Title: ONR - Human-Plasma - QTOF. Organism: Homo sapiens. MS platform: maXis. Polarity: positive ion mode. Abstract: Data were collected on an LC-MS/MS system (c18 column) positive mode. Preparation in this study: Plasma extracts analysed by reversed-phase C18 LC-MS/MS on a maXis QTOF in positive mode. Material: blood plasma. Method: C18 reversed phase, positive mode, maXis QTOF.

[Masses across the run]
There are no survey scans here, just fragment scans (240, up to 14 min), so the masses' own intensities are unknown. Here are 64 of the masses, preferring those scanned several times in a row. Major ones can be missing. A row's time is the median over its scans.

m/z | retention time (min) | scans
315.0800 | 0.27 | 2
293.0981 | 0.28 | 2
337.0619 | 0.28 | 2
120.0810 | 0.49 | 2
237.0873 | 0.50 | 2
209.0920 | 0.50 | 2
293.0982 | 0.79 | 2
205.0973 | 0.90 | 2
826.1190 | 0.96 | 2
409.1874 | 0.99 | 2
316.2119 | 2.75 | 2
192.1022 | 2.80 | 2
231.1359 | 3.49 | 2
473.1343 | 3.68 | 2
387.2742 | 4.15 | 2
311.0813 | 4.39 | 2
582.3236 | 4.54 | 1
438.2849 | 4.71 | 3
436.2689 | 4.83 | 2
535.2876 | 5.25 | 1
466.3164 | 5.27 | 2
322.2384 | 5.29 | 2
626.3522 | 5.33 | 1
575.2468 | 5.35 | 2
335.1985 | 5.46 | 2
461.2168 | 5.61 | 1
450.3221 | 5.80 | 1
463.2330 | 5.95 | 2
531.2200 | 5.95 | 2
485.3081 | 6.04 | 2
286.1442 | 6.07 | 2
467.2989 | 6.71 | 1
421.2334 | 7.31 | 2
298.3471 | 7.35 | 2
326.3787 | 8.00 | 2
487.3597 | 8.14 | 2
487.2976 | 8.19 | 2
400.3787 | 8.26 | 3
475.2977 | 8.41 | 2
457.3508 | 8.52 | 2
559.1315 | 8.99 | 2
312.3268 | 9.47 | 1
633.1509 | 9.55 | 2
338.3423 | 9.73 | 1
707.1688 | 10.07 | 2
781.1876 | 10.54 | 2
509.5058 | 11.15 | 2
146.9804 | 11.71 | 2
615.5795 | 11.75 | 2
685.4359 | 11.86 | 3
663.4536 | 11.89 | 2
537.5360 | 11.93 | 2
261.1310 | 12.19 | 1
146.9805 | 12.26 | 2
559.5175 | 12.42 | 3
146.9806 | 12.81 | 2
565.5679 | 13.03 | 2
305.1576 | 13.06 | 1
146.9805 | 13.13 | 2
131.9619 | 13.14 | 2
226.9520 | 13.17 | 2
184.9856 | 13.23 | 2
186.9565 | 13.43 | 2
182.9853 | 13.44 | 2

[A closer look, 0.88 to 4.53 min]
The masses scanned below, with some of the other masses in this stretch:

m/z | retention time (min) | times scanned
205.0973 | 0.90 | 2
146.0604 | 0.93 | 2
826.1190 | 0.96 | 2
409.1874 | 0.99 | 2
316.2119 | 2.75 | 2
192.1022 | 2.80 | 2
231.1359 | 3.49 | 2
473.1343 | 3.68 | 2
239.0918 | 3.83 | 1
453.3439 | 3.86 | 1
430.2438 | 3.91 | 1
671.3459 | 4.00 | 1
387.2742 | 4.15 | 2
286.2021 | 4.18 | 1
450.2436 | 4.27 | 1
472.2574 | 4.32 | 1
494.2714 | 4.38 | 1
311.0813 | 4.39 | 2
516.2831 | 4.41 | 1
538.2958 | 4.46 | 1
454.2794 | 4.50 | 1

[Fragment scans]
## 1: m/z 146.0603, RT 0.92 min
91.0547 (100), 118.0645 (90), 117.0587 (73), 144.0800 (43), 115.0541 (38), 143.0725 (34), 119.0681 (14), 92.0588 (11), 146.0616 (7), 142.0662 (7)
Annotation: Composition C9H8NO+; not identified further. A better scan would help confirm this.

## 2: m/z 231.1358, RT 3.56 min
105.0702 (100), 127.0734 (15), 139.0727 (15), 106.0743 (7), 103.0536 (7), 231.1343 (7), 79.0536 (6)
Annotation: Ion C11H15N6+, likely [M+H]+ of C11H14N6; structure open. Confidence 0.79. Class: Benzene and substituted derivatives.
Peak formulas, by exact mass: 231.1343 C11H15N6+ (precursor); 79.0536 C6H7+
Candidates for C11H14N6 [M+H]+, with the chance of each: 2-N-[(2-methylphenyl)methyl]-1,3,5-triazine-2,4,6-triamine, Cc1ccccc1CNc1nc(N)nc(N)n1 0.50; 2-N-[(4-methylphenyl)methyl]-1,3,5-triazine-2,4,6-triamine, Cc1ccc(CNc2nc(N)nc(N)n2)cc1 0.04; not listed 0.46

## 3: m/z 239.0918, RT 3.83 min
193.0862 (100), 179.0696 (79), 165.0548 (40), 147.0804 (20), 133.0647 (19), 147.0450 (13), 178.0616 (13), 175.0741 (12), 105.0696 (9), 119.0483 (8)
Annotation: Ion C12H15O5+, likely [M+H]+ of C12H14O5; structure open. Confidence 0.78.
Peak formulas, by exact mass: 193.0862 C11H13O3+ (CH2O2 lost); 165.0548 C9H9O3+ (C3H6O2 lost); 147.0804 C10H11O+ (C2H4O4 lost); 147.0450 C9H7O2+ (C3H8O3 lost); 133.0647 C9H9O+; 105.0696 C8H9+
Candidates for C12H14O5 [M+H]+, with the chance of each: 3-carboxy-4-methyl-5-propylene-2-furanpropanoic acid, CC=Cc1oc(CCC(=O)O)c(C(=O)O)c1C 0.36; 3,4-dimethyl-5-carboxyethyl-2-furanacrylic acid, Cc1c(C=CC(=O)O)oc(CCC(=O)O)c1C 0.05; not listed 0.59

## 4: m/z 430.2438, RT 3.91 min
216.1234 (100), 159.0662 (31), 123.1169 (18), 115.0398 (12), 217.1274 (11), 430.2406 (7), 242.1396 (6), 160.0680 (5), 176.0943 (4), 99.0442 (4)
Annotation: Likely COC(=O)CCC(=O)OCCN1C(C)(C)CC(OC(=O)CCC(=O)OC)CC1(C)C (C21H35NO8, [M+H]+). Confidence 0.78. Class: Carboxylic acids and derivatives.
Peak formulas, by exact mass: 430.2406 C21H36NO8+ (precursor); 242.1396 C12H20NO4+; 216.1234 C10H18NO4+; 159.0662 C7H11O4+ (piece *CCOC(=O)CCC(=O)OC); 123.1169 C9H15+; 115.0398 C5H7O3+ (piece *C(=O)CCC(=O)OC); 99.0442 C5H7O2+
Candidates for C21H35NO8 [M+H]+, with the chance of each: COC(=O)CCC(=O)OCCN1C(C)(C)CC(OC(=O)CCC(=O)OC)CC1(C)C 0.78; not listed 0.22

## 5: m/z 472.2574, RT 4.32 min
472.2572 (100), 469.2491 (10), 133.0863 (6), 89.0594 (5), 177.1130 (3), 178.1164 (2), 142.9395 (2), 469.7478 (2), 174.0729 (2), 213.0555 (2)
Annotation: Low-mass fragments fit 133.0863 C6H13O3+, 89.0594 C4H9O2+.

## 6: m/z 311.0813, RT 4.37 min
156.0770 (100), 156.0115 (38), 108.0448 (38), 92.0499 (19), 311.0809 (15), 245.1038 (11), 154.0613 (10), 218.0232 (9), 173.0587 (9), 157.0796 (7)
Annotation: Likely Sulfadimethoxine, COc1cc(NS(=O)(=O)c2ccc(N)cc2)nc(OC)n1 (C12H14N4O4S, [M+H]+). Confidence 0.79. Class: Benzene and substituted derivatives.
Peak formulas, by exact mass: 311.0809 C12H15N4O4S+ (precursor); 245.1038 C12H13N4O2+ (H2O2S lost); 218.0232 C6H8N3O4S+ (piece *S(=O)(=O)Nc1cc(OC)nc(OC)n1); 156.0770 C6H10N3O2+ (piece *Nc1cc(OC)nc(OC)n1); 156.0115 C6H6NO2S+ (piece *S(=O)(=O)c1ccc(N)cc1); 154.0613 C6H8N3O2+ (piece *Nc1cc(OC)nc(OC)n1); 108.0448 C6H6NO+; 92.0499 C6H6N+ (piece *c1ccc(N)cc1)
Candidates for C12H14N4O4S [M+H]+, with the chance of each: Sulfadimethoxine, COc1cc(NS(=O)(=O)c2ccc(N)cc2)nc(OC)n1 0.79; sulphamoprine, COc1cc(OC)nc(NS(=O)(=O)c2ccc(N)cc2)n1 0.09; Sulfadoxine, COc1ncnc(NS(=O)(=O)c2ccc(N)cc2)c1OC 0.05; not listed 0.07

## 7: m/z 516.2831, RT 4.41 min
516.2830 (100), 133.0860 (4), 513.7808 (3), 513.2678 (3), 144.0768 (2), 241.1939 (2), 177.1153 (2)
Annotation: Ion formula probably C22H46NO10S+. A better scan would help confirm this.

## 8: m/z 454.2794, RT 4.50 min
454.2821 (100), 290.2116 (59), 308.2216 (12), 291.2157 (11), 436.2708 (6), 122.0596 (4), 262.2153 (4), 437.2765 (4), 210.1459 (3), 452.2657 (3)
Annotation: Ion C24H40NO7+, likely [M+H]+ of C24H39NO7; structure open. Confidence 0.86.
Peak formulas, by exact mass: 454.2821 C24H40NO7+ (precursor); 436.2708 C24H38NO6+ (H2O lost); 308.2216 C18H30NO3+; 290.2116 C18H28NO2+; 122.0596 C7H8NO+

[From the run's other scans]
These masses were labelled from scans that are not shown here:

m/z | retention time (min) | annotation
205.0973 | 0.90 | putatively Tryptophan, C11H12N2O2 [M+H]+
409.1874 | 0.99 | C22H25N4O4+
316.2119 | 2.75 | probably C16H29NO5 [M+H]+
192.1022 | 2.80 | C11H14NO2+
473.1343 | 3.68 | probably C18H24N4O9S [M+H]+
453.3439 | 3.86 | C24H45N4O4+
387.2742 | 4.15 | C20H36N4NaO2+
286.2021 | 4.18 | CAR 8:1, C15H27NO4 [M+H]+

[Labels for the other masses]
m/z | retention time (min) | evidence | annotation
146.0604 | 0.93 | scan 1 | probably C9H8NO+
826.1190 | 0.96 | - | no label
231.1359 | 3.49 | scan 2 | probably C11H14N6 [M+H]+
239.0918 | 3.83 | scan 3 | probably C12H14O5 [M+H]+
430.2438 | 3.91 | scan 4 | likely COC(=O)CCC(=O)OCCN1C(C)(C)CC(OC(=O)CCC(=O)OC)CC1(C)C, C21H35NO8 [M+H]+, usually a lab contaminant
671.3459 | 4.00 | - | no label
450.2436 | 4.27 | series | probably an ethoxylated polymer, in a series 44.026 Da apart in neutral mass
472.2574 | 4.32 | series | probably an ethoxylated polymer, in a series 44.026 Da apart in neutral mass
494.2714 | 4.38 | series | probably an ethoxylated polymer, in a series 44.026 Da apart in neutral mass
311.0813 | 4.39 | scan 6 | likely Sulfadimethoxine, C12H14N4O4S [M+H]+, often an added standard
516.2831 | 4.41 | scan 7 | tentatively C22H46NO10S+, in a PEG-type series, so probably a contaminant
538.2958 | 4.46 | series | probably an ethoxylated polymer, in a series 44.026 Da apart in neutral mass
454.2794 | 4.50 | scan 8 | probably C24H39NO7 [M+H]+